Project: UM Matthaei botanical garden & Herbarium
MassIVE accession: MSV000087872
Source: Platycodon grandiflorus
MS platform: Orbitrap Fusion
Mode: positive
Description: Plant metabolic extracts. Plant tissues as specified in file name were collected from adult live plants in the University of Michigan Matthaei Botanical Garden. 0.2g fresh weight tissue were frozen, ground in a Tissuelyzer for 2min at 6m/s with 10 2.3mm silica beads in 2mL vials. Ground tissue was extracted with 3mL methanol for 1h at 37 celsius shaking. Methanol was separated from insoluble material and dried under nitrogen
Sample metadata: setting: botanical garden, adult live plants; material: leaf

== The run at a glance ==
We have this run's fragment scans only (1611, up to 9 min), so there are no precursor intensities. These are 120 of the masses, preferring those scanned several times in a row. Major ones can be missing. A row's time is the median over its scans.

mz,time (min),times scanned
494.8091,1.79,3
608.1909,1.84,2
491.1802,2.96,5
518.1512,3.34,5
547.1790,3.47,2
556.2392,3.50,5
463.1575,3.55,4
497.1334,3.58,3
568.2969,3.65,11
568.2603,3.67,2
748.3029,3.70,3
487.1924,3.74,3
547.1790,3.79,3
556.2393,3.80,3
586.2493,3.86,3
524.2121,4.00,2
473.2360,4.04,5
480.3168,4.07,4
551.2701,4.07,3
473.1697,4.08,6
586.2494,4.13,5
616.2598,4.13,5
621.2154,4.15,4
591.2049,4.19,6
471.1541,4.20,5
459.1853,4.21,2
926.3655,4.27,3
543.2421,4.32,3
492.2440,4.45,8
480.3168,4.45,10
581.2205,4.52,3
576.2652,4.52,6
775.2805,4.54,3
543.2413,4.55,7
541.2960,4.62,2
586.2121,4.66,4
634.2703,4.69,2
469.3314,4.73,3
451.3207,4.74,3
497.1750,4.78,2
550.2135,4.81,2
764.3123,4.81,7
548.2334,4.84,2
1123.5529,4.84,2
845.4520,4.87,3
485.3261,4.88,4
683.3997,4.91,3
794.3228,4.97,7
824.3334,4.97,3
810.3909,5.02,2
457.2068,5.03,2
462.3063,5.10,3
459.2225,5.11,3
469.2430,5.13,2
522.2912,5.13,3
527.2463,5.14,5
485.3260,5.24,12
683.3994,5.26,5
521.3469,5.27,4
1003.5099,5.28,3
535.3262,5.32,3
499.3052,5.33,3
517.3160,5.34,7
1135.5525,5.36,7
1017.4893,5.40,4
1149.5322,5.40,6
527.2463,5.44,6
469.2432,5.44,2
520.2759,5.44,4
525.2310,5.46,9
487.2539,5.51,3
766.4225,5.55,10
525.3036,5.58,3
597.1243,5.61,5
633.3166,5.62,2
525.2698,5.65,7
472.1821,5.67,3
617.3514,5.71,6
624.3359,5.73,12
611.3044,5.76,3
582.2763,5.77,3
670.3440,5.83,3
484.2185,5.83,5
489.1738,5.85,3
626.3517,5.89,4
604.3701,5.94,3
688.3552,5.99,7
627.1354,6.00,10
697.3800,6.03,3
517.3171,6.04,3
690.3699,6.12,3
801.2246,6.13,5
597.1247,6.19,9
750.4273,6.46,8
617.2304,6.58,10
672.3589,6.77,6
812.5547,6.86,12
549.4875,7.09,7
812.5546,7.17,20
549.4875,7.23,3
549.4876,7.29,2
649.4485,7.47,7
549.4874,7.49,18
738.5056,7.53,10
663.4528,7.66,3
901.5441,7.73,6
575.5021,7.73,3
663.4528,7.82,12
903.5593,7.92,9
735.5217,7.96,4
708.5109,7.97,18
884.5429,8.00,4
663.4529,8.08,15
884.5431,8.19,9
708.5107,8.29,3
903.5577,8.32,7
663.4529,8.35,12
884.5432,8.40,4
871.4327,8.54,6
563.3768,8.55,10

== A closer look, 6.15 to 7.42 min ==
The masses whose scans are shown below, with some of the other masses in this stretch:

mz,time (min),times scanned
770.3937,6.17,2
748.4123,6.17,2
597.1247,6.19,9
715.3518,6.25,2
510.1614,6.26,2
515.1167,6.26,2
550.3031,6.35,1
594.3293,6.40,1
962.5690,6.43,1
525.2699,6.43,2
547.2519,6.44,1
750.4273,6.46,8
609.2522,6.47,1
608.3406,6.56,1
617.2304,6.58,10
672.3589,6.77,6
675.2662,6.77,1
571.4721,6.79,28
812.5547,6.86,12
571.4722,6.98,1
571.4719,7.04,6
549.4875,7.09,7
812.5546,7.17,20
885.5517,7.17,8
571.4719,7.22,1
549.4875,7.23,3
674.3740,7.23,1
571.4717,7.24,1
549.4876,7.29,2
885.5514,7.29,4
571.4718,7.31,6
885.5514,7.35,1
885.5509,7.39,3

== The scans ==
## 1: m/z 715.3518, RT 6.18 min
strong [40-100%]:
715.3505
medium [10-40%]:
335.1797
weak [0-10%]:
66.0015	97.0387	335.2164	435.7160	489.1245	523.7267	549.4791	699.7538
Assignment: Best ion formula, uncertain: C33H56NaO15+. Another ion of the same compound would help confirm this.

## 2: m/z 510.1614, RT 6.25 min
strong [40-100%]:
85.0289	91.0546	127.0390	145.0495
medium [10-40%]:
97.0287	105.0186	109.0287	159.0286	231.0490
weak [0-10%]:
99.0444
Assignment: Likely formula C23H24O12 ([M+NH4]+, ion C23H28NO12+). Estimated probability 1.00.
Peak assignments:
  85.0289 C4H5O2+
  91.0546 C7H7+
  97.0287 C5H5O2+
  99.0444 C5H7O2+
  105.0186 C3H5O4+
  109.0287 C6H5O2+
  127.0390 C6H7O3+
  145.0495 C6H9O4+
  159.0286 C6H7O5+
  231.0490 C9H11O7+

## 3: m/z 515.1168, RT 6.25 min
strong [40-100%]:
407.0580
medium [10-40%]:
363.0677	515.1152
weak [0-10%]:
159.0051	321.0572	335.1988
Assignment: Appears at about the same time as scan 2, and together they fit one molecule, C23H24O12, as [M+NH4]+ there and [M+Na]+ here. The ion is then C23H24NaO12+.
Peak assignments:
  159.0051 C7H4NaO3+
  321.0572 C13H14NaO8+
  363.0677 C15H16NaO9+
  407.0580 C16H16NaO11+
  515.1152 C23H24NaO12+ precursor

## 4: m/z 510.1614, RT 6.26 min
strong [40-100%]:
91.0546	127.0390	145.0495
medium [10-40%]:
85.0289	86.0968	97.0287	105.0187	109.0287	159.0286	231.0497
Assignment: Likely formula C23H24O12 ([M+NH4]+, ion C23H28NO12+). Estimated probability 0.99.
Peak assignments:
  85.0289 C4H5O2+
  91.0546 C7H7+
  97.0287 C5H5O2+
  105.0187 C3H5O4+
  109.0287 C6H5O2+
  127.0390 C6H7O3+
  145.0495 C6H9O4+
  159.0286 C6H7O5+
  231.0497 C9H11O7+

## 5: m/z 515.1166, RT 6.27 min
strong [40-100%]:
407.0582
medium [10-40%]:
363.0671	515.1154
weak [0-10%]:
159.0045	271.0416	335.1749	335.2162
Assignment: Appears at about the same time as scan 2, and together they fit one molecule, C23H24O12, as [M+NH4]+ there and [M+Na]+ here. So this ion is probably C23H24NaO12+.
Peak assignments:
  159.0045 C7H4NaO3+
  271.0416 C9H12NaO8+
  363.0671 C15H16NaO9+
  407.0582 C16H16NaO11+
  515.1154 C23H24NaO12+ precursor

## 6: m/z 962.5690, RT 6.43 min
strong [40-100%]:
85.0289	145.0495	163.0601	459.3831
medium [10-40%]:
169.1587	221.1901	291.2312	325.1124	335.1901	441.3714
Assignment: Best ion formula, uncertain: C48H84NO18+. Estimated probability 0.83.
Peak assignments:
  85.0289 C4H5O2+
  145.0495 C6H9O4+
  163.0601 C6H11O5+
  169.1587 C11H21O+
  221.1901 C15H25O+
  291.2312 C19H31O2+
  325.1124 C12H21O10+
  441.3714 C30H49O2+
  459.3831 C30H51O3+

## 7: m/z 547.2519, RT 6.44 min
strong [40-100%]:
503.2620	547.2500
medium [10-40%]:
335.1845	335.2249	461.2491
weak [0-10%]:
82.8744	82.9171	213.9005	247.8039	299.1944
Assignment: Best ion formula, uncertain: C27H40NaO10+. Estimated probability 0.79.
Peak assignments:
  461.2491 C24H38NaO7+ (loss of C3H2O3)
  503.2620 C26H40NaO8+ (loss of CO2)
  547.2500 C27H40NaO10+ precursor

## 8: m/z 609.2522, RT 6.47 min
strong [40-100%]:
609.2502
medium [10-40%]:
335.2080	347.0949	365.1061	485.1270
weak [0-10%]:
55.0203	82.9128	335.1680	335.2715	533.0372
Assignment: Best ion formula, uncertain: C28H42NaO13+. Estimated probability 0.73.
Peak assignments:
  335.1680 C13H28NaO8+
  335.2080 C16H31O7+
  347.0949 C12H20NaO10+
  609.2502 C28H42NaO13+ precursor

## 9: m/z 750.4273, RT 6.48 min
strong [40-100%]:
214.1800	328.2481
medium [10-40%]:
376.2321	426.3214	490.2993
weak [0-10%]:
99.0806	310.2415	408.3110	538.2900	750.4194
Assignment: Mass differences fit C12H20O10 to 426.3214. Fragments with one fitting formula: 99.0806 C6H11O+.

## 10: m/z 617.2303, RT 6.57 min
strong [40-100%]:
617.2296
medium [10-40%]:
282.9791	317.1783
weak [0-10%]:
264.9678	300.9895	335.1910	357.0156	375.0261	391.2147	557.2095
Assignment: Level 4: C27H33FN8O6S | [M+H]+.
Peak assignments:
  264.9678 C5H2FN4O6S+
  557.2095 C25H30FN8O4S+ (loss of C2H4O2)
  617.2296 C27H34FN8O6S+ precursor

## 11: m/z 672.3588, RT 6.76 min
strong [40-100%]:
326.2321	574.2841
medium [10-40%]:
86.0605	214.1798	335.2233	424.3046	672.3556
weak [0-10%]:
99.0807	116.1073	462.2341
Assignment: Best ion formula, uncertain: C33H54NO13+. A better scan would help confirm this. Estimated probability 0.51.
Peak assignments:
  99.0807 C6H11O+
  214.1798 C12H24NO2+
  326.2321 C18H32NO4+
  335.2233 C20H31O4+
  424.3046 C24H42NO5+
  462.2341 C21H36NO10+
  574.2841 C27H44NO12+ (loss of C6H10O)
  672.3556 C33H54NO13+ precursor

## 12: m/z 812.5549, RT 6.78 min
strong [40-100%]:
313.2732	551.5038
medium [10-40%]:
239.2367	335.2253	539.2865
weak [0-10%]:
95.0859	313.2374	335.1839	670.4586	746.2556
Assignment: The fragments point to sulfoquinovosyldiacylglycerol: SQDG 16:0_16:0, C41H78O12S, [M+NH4]+.
Peak assignments:
  95.0859 C7H11+
  239.2367 C16H31O+
  313.2374 C18H33O4+
  313.2732 C19H37O3+
  335.2253 C17H35O4S+
  539.2865 C25H47O10S+
  551.5038 C35H67O4+
  670.4586 C33H68NO10S+

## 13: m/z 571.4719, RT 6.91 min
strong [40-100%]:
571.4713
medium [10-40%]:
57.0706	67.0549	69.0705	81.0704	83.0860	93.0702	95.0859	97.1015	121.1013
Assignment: Best ion formula, uncertain: C37H63O4+.
Peak assignments:
  57.0706 C4H9+
  67.0549 C5H7+
  69.0705 C5H9+
  81.0704 C6H9+
  83.0860 C6H11+
  93.0702 C7H9+
  95.0859 C7H11+
  97.1015 C7H13+
  121.1013 C9H13+
  571.4713 C37H63O4+ precursor

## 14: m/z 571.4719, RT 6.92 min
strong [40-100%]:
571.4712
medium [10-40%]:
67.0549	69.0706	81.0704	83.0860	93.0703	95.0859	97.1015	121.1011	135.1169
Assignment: Best ion formula, uncertain: C37H63O4+.
Peak assignments:
  67.0549 C5H7+
  69.0706 C5H9+
  81.0704 C6H9+
  83.0860 C6H11+
  93.0703 C7H9+
  95.0859 C7H11+
  97.1015 C7H13+
  121.1011 C9H13+
  135.1169 C10H15+
  571.4712 C37H63O4+ precursor

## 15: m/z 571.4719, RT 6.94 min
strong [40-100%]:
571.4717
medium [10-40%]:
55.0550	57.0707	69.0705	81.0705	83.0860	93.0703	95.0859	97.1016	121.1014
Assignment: Best ion formula, uncertain: C37H63O4+.
Peak assignments:
  55.0550 C4H7+
  57.0707 C4H9+
  69.0705 C5H9+
  81.0705 C6H9+
  83.0860 C6H11+
  93.0703 C7H9+
  95.0859 C7H11+
  97.1016 C7H13+
  121.1014 C9H13+
  571.4717 C37H63O4+ precursor

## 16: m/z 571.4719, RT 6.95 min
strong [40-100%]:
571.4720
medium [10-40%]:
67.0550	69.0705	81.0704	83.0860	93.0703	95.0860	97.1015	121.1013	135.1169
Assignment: Best ion formula, uncertain: C37H63O4+.
Peak assignments:
  67.0550 C5H7+
  69.0705 C5H9+
  81.0704 C6H9+
  83.0860 C6H11+
  93.0703 C7H9+
  95.0860 C7H11+
  97.1015 C7H13+
  121.1013 C9H13+
  135.1169 C10H15+
  571.4720 C37H63O4+ precursor

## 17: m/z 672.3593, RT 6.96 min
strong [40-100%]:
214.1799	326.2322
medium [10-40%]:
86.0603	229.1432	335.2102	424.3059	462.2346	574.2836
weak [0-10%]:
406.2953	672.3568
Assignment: Best ion formula, uncertain: C33H54NO13+. A better scan would help confirm this. Estimated probability 0.85.
Peak assignments:
  214.1799 C12H24NO2+
  229.1432 C12H21O4+
  326.2322 C18H32NO4+
  335.2102 C19H29NO4+•
  406.2953 C24H40NO4+
  424.3059 C24H42NO5+
  462.2346 C21H36NO10+
  574.2836 C27H44NO12+ (loss of C6H10O)
  672.3568 C33H54NO13+ precursor

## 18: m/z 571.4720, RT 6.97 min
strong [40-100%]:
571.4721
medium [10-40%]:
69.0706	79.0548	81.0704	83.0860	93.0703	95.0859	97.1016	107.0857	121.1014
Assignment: Best ion formula, uncertain: C37H63O4+.
Peak assignments:
  69.0706 C5H9+
  79.0548 C6H7+
  81.0704 C6H9+
  83.0860 C6H11+
  93.0703 C7H9+
  95.0859 C7H11+
  97.1016 C7H13+
  107.0857 C8H11+
  121.1014 C9H13+
  571.4721 C37H63O4+ precursor

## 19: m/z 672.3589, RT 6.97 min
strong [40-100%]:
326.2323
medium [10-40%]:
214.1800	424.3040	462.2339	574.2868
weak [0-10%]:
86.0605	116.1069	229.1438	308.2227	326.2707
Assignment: Best ion formula, uncertain: C33H54NO13+. A better scan would help confirm this. Estimated probability 0.81.
Peak assignments:
  214.1800 C12H24NO2+
  229.1438 C12H21O4+
  308.2227 C18H30NO3+
  326.2323 C18H32NO4+
  326.2707 C19H36NO3+
  424.3040 C24H42NO5+
  462.2339 C21H36NO10+
  574.2868 C27H44NO12+ (loss of C6H10O)

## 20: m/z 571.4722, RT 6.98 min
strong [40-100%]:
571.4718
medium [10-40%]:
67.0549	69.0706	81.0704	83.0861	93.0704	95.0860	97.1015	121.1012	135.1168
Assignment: Best ion formula, uncertain: C37H63O4+.
Peak assignments:
  67.0549 C5H7+
  69.0706 C5H9+
  81.0704 C6H9+
  83.0861 C6H11+
  93.0704 C7H9+
  95.0860 C7H11+
  97.1015 C7H13+
  121.1012 C9H13+
  135.1168 C10H15+
  571.4718 C37H63O4+ precursor

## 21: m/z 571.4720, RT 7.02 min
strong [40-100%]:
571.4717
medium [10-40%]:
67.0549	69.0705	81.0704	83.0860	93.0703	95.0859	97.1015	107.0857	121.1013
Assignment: Best ion formula, uncertain: C37H63O4+.
Peak assignments:
  67.0549 C5H7+
  69.0705 C5H9+
  81.0704 C6H9+
  83.0860 C6H11+
  93.0703 C7H9+
  95.0859 C7H11+
  97.1015 C7H13+
  107.0857 C8H11+
  121.1013 C9H13+
  571.4717 C37H63O4+ precursor

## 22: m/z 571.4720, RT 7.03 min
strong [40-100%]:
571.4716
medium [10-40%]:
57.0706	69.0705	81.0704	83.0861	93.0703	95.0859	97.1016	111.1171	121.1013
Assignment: Best ion formula, uncertain: C37H63O4+.
Peak assignments:
  57.0706 C4H9+
  69.0705 C5H9+
  81.0704 C6H9+
  83.0861 C6H11+
  93.0703 C7H9+
  95.0859 C7H11+
  97.1016 C7H13+
  111.1171 C8H15+
  121.1013 C9H13+
  571.4716 C37H63O4+ precursor

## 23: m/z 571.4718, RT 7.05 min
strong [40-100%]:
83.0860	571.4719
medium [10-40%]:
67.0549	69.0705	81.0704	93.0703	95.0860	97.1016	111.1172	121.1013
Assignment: Best ion formula, uncertain: C37H63O4+.
Peak assignments:
  67.0549 C5H7+
  69.0705 C5H9+
  81.0704 C6H9+
  83.0860 C6H11+
  93.0703 C7H9+
  95.0860 C7H11+
  97.1016 C7H13+
  111.1172 C8H15+
  121.1013 C9H13+
  571.4719 C37H63O4+ precursor

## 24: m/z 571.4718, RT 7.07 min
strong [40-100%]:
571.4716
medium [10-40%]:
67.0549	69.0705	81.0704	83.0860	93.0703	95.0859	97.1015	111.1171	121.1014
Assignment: Best ion formula, uncertain: C35H64NaO4+. Another ion of the same compound would help confirm this. Estimated probability 0.90.
Peak assignments:
  67.0549 C5H7+
  69.0705 C5H9+
  81.0704 C6H9+
  83.0860 C6H11+
  93.0703 C7H9+
  95.0859 C7H11+
  97.1015 C7H13+
  111.1171 C8H15+
  121.1014 C9H13+
  571.4716 C35H64NaO4+ precursor

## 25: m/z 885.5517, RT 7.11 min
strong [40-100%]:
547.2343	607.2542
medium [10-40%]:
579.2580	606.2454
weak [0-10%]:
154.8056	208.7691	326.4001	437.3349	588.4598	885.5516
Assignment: [M+H]+ of C55H72N4O6; a weak lead is Pheophytin-b, C=Cc1c(C)c2cc3nc(c4c5[nH]c(cc6nc(cc1[nH]2)C(C=O)=C6CC)c(C)c5C(=O)C4C(=O)OC)C(CCC(=O)OCC=C(C)CCCC(C)CCCC(C)CCCC(C)C)C3C or something close to it. Estimated probability 0.66. Likely class: Tetrapyrroles and derivatives.
Peak assignments:
  547.2343 C33H31N4O4+
  579.2580 C34H35N4O5+
  588.4598 C36H62NO5+
  606.2454 C35H34N4O6+•
  607.2542 C35H35N4O6+
  885.5516 C55H73N4O6+ precursor

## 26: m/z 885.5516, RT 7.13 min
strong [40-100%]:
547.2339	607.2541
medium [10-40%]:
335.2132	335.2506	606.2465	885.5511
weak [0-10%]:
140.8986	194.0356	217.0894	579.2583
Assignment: [M+H]+ of C55H72N4O6; a weak lead is Pheophytin-b, C=Cc1c(C)c2cc3nc(c4c5[nH]c(cc6nc(cc1[nH]2)C(C=O)=C6CC)c(C)c5C(=O)C4C(=O)OC)C(CCC(=O)OCC=C(C)CCCC(C)CCCC(C)CCCC(C)C)C3C or something close to it. Estimated probability 0.64. Likely class: Tetrapyrroles and derivatives.
Peak assignments:
  335.2132 C22H27N2O+
  547.2339 C33H31N4O4+
  579.2583 C34H35N4O5+
  606.2465 C35H34N4O6+•
  607.2541 C35H35N4O6+
  885.5511 C55H73N4O6+ precursor

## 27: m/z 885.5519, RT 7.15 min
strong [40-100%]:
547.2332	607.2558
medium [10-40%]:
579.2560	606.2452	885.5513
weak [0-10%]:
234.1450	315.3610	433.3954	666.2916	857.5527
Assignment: [M+H]+ of C55H72N4O6; a weak lead is Pheophytin-b, C=Cc1c(C)c2cc3nc(c4c5[nH]c(cc6nc(cc1[nH]2)C(C=O)=C6CC)c(C)c5C(=O)C4C(=O)OC)C(CCC(=O)OCC=C(C)CCCC(C)CCCC(C)CCCC(C)C)C3C or something close to it. Estimated probability 0.66. Likely class: Tetrapyrroles and derivatives.
Peak assignments:
  234.1450 C9H20N3O4+
  547.2332 C33H31N4O4+
  606.2452 C35H34N4O6+•
  607.2558 C35H35N4O6+
  857.5527 C54H73N4O5+ (loss of CO)
  885.5513 C55H73N4O6+ precursor

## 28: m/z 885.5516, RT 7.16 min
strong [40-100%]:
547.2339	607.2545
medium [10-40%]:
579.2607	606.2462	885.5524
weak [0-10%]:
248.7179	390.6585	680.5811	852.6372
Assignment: [M+H]+ of C55H72N4O6; a weak lead is Pheophytin-b, C=Cc1c(C)c2cc3nc(c4c5[nH]c(cc6nc(cc1[nH]2)C(C=O)=C6CC)c(C)c5C(=O)C4C(=O)OC)C(CCC(=O)OCC=C(C)CCCC(C)CCCC(C)CCCC(C)C)C3C or something close to it. Estimated probability 0.65. Likely class: Tetrapyrroles and derivatives.
Peak assignments:
  547.2339 C33H31N4O4+
  579.2607 C34H35N4O5+
  606.2462 C35H34N4O6+•
  607.2545 C35H35N4O6+
  885.5524 C55H73N4O6+ precursor

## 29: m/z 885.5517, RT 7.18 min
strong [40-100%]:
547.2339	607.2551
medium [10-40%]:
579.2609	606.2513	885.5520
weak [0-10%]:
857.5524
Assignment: [M+H]+ of C55H72N4O6; a weak lead is Pheophytin-b, C=Cc1c(C)c2cc3nc(c4c5[nH]c(cc6nc(cc1[nH]2)C(C=O)=C6CC)c(C)c5C(=O)C4C(=O)OC)C(CCC(=O)OCC=C(C)CCCC(C)CCCC(C)CCCC(C)C)C3C or something close to it. Estimated probability 0.67. Likely class: Tetrapyrroles and derivatives.
Peak assignments:
  547.2339 C33H31N4O4+
  579.2609 C34H35N4O5+
  607.2551 C35H35N4O6+
  885.5520 C55H73N4O6+ precursor

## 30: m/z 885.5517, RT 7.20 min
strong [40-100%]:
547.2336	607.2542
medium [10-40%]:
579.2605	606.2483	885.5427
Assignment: [M+H]+ of C55H72N4O6; a weak lead is Pheophytin-b, C=Cc1c(C)c2cc3nc(c4c5[nH]c(cc6nc(cc1[nH]2)C(C=O)=C6CC)c(C)c5C(=O)C4C(=O)OC)C(CCC(=O)OCC=C(C)CCCC(C)CCCC(C)CCCC(C)C)C3C or something close to it. Estimated probability 0.66. Likely class: Tetrapyrroles and derivatives.
Peak assignments:
  547.2336 C33H31N4O4+
  579.2605 C34H35N4O5+
  606.2483 C35H34N4O6+•
  607.2542 C35H35N4O6+
  885.5427 C55H73N4O6+ precursor

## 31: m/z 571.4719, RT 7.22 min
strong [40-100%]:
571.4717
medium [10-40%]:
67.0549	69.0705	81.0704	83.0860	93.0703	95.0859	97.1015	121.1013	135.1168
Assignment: Best ion formula, uncertain: C35H64NaO4+. Another ion of the same compound would help confirm this. Estimated probability 0.90.
Peak assignments:
  67.0549 C5H7+
  69.0705 C5H9+
  81.0704 C6H9+
  83.0860 C6H11+
  93.0703 C7H9+
  95.0859 C7H11+
  97.1015 C7H13+
  121.1013 C9H13+
  135.1168 C10H15+
  571.4717 C35H64NaO4+ precursor

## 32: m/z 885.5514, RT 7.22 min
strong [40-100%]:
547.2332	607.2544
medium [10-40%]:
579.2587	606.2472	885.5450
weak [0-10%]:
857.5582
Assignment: [M+H]+ of C55H72N4O6; a weak lead is Pheophytin-b, C=Cc1c(C)c2cc3nc(c4c5[nH]c(cc6nc(cc1[nH]2)C(C=O)=C6CC)c(C)c5C(=O)C4C(=O)OC)C(CCC(=O)OCC=C(C)CCCC(C)CCCC(C)CCCC(C)C)C3C or something close to it. Estimated probability 0.67. Likely class: Tetrapyrroles and derivatives.
Peak assignments:
  547.2332 C33H31N4O4+
  579.2587 C34H35N4O5+
  606.2472 C35H34N4O6+•
  607.2544 C35H35N4O6+
  857.5582 C54H73N4O5+ (loss of CO)
  885.5450 C55H73N4O6+ precursor

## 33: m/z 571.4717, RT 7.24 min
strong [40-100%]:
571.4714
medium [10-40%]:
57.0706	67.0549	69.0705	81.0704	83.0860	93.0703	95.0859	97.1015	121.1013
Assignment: Best ion formula, uncertain: C35H64NaO4+. Another ion of the same compound would help confirm this. Estimated probability 0.90.
Peak assignments:
  57.0706 C4H9+
  67.0549 C5H7+
  69.0705 C5H9+
  81.0704 C6H9+
  83.0860 C6H11+
  93.0703 C7H9+
  95.0859 C7H11+
  97.1015 C7H13+
  121.1013 C9H13+
  571.4714 C35H64NaO4+ precursor

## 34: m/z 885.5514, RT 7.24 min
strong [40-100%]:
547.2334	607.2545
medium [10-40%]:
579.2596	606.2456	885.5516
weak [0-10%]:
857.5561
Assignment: [M+H]+ of C55H72N4O6; a weak lead is Pheophytin-b, C=Cc1c(C)c2cc3nc(c4c5[nH]c(cc6nc(cc1[nH]2)C(C=O)=C6CC)c(C)c5C(=O)C4C(=O)OC)C(CCC(=O)OCC=C(C)CCCC(C)CCCC(C)CCCC(C)C)C3C or something close to it. Estimated probability 0.67. Likely class: Tetrapyrroles and derivatives.
Peak assignments:
  547.2334 C33H31N4O4+
  579.2596 C34H35N4O5+
  606.2456 C35H34N4O6+•
  607.2545 C35H35N4O6+
  857.5561 C54H73N4O5+ (loss of CO)
  885.5516 C55H73N4O6+ precursor

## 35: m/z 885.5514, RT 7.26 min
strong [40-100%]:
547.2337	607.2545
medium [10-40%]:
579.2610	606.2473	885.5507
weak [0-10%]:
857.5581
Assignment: [M+H]+ of C55H72N4O6; a weak lead is Pheophytin-b, C=Cc1c(C)c2cc3nc(c4c5[nH]c(cc6nc(cc1[nH]2)C(C=O)=C6CC)c(C)c5C(=O)C4C(=O)OC)C(CCC(=O)OCC=C(C)CCCC(C)CCCC(C)CCCC(C)C)C3C or something close to it. Estimated probability 0.67. Likely class: Tetrapyrroles and derivatives.
Peak assignments:
  547.2337 C33H31N4O4+
  579.2610 C34H35N4O5+
  606.2473 C35H34N4O6+•
  607.2545 C35H35N4O6+
  857.5581 C54H73N4O5+ (loss of CO)
  885.5507 C55H73N4O6+ precursor

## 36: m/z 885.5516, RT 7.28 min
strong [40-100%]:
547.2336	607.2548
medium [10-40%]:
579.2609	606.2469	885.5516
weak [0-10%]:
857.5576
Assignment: [M+H]+ of C55H72N4O6; a weak lead is Pheophytin-b, C=Cc1c(C)c2cc3nc(c4c5[nH]c(cc6nc(cc1[nH]2)C(C=O)=C6CC)c(C)c5C(=O)C4C(=O)OC)C(CCC(=O)OCC=C(C)CCCC(C)CCCC(C)CCCC(C)C)C3C or something close to it. Estimated probability 0.67. Likely class: Tetrapyrroles and derivatives.
Peak assignments:
  547.2336 C33H31N4O4+
  579.2609 C34H35N4O5+
  606.2469 C35H34N4O6+•
  607.2548 C35H35N4O6+
  857.5576 C54H73N4O5+ (loss of CO)
  885.5516 C55H73N4O6+ precursor

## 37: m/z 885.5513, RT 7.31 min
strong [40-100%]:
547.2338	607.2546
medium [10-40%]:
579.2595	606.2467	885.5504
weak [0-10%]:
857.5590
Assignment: [M+H]+ of C55H72N4O6; a weak lead is Pheophytin-b, C=Cc1c(C)c2cc3nc(c4c5[nH]c(cc6nc(cc1[nH]2)C(C=O)=C6CC)c(C)c5C(=O)C4C(=O)OC)C(CCC(=O)OCC=C(C)CCCC(C)CCCC(C)CCCC(C)C)C3C or something close to it. Estimated probability 0.67. Likely class: Tetrapyrroles and derivatives.
Peak assignments:
  547.2338 C33H31N4O4+
  579.2595 C34H35N4O5+
  606.2467 C35H34N4O6+•
  607.2546 C35H35N4O6+
  857.5590 C54H73N4O5+ (loss of CO)
  885.5504 C55H73N4O6+ precursor

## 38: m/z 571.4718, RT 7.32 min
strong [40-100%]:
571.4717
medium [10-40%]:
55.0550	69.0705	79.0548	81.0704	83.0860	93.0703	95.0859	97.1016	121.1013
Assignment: Best ion formula, uncertain: C35H64NaO4+. Another ion of the same compound would help confirm this. Estimated probability 0.87.
Peak assignments:
  55.0550 C4H7+
  69.0705 C5H9+
  79.0548 C6H7+
  81.0704 C6H9+
  83.0860 C6H11+
  93.0703 C7H9+
  95.0859 C7H11+
  97.1016 C7H13+
  121.1013 C9H13+
  571.4717 C35H64NaO4+ precursor

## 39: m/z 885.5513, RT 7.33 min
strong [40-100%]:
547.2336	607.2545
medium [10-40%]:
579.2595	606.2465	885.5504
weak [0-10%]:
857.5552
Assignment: [M+H]+ of C55H72N4O6; a weak lead is Pheophytin-b, C=Cc1c(C)c2cc3nc(c4c5[nH]c(cc6nc(cc1[nH]2)C(C=O)=C6CC)c(C)c5C(=O)C4C(=O)OC)C(CCC(=O)OCC=C(C)CCCC(C)CCCC(C)CCCC(C)C)C3C or something close to it. Estimated probability 0.67. Likely class: Tetrapyrroles and derivatives.
Peak assignments:
  547.2336 C33H31N4O4+
  579.2595 C34H35N4O5+
  606.2465 C35H34N4O6+•
  607.2545 C35H35N4O6+
  857.5552 C54H73N4O5+ (loss of CO)
  885.5504 C55H73N4O6+ precursor

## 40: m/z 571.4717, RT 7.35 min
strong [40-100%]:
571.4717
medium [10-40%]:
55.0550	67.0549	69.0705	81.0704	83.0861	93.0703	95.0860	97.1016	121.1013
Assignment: Best ion formula, uncertain: C35H64NaO4+. Another ion of the same compound would help confirm this. Estimated probability 0.82.
Peak assignments:
  55.0550 C4H7+
  67.0549 C5H7+
  69.0705 C5H9+
  81.0704 C6H9+
  83.0861 C6H11+
  93.0703 C7H9+
  95.0860 C7H11+
  97.1016 C7H13+
  121.1013 C9H13+
  571.4717 C35H64NaO4+ precursor

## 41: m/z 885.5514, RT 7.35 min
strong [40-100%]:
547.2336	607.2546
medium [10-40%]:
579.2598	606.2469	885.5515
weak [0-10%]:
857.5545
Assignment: [M+H]+ of C55H72N4O6; a weak lead is Pheophytin-b, C=Cc1c(C)c2cc3nc(c4c5[nH]c(cc6nc(cc1[nH]2)C(C=O)=C6CC)c(C)c5C(=O)C4C(=O)OC)C(CCC(=O)OCC=C(C)CCCC(C)CCCC(C)CCCC(C)C)C3C or something close to it. Estimated probability 0.67. Likely class: Tetrapyrroles and derivatives.
Peak assignments:
  547.2336 C33H31N4O4+
  579.2598 C34H35N4O5+
  606.2469 C35H34N4O6+•
  607.2546 C35H35N4O6+
  857.5545 C54H73N4O5+ (loss of CO)
  885.5515 C55H73N4O6+ precursor

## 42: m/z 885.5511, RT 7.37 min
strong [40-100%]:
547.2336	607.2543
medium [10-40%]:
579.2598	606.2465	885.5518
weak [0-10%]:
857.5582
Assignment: [M+H]+ of C55H72N4O6; a weak lead is Pheophytin-b, C=Cc1c(C)c2cc3nc(c4c5[nH]c(cc6nc(cc1[nH]2)C(C=O)=C6CC)c(C)c5C(=O)C4C(=O)OC)C(CCC(=O)OCC=C(C)CCCC(C)CCCC(C)CCCC(C)C)C3C or something close to it. Estimated probability 0.67. Likely class: Tetrapyrroles and derivatives.
Peak assignments:
  547.2336 C33H31N4O4+
  579.2598 C34H35N4O5+
  606.2465 C35H34N4O6+•
  607.2543 C35H35N4O6+
  857.5582 C54H73N4O5+ (loss of CO)
  885.5518 C55H73N4O6+ precursor

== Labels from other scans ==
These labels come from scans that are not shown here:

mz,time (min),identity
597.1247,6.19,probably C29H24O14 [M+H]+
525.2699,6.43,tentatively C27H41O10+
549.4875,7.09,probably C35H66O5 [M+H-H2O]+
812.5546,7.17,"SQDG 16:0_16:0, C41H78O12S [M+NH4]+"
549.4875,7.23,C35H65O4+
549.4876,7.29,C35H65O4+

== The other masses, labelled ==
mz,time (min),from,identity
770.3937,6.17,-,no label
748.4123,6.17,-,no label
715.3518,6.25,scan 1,tentatively C33H56NaO15+
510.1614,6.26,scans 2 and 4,probably C23H24O12 [M+NH4]+
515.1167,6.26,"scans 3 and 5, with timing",probably [M+Na]+ of the molecule that gives 510.1614 (C23H24O12)
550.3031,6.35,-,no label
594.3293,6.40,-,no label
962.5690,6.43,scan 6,tentatively C48H84NO18+
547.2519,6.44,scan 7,tentatively C27H40NaO10+
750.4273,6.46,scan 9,no label
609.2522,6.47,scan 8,tentatively C28H42NaO13+
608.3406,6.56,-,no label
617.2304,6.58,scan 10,probably C27H33FN8O6S [M+H]+
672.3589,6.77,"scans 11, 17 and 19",tentatively C33H54NO13+
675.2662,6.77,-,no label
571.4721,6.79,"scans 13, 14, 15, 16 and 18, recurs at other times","tentatively C37H63O4+ (perhaps background, or a peak's tail)"
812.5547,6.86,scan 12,"SQDG 16:0_16:0, C41H78O12S [M+NH4]+"
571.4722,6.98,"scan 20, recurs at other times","tentatively C37H63O4+ (perhaps background, or a peak's tail)"
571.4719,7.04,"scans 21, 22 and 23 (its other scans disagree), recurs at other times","tentatively C37H63O4+ (perhaps background, or a peak's tail)"
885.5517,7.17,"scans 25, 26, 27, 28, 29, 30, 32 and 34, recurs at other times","tentatively Pheophytin-b or an isomer, C55H72N4O6 [M+H]+ (perhaps background, or a peak's tail)"
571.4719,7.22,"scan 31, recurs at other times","tentatively C35H64NaO4+ (perhaps background, or a peak's tail)"
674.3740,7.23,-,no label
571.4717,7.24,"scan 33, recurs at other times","tentatively C35H64NaO4+ (perhaps background, or a peak's tail)"
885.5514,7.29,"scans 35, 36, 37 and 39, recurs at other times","tentatively Pheophytin-b or an isomer, C55H72N4O6 [M+H]+ (perhaps background, or a peak's tail)"
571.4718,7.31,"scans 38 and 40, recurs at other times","tentatively C35H64NaO4+ (perhaps background, or a peak's tail)"
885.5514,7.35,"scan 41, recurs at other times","tentatively Pheophytin-b or an isomer, C55H72N4O6 [M+H]+ (perhaps background, or a peak's tail)"
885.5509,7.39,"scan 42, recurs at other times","tentatively Pheophytin-b or an isomer, C55H72N4O6 [M+H]+ (perhaps background, or a peak's tail)"

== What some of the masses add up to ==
- At 6.26 min, 2 masses probably come from one molecule, C23H24O12: 510.1614 [M+NH4]+ and 515.1167 [M+Na]+.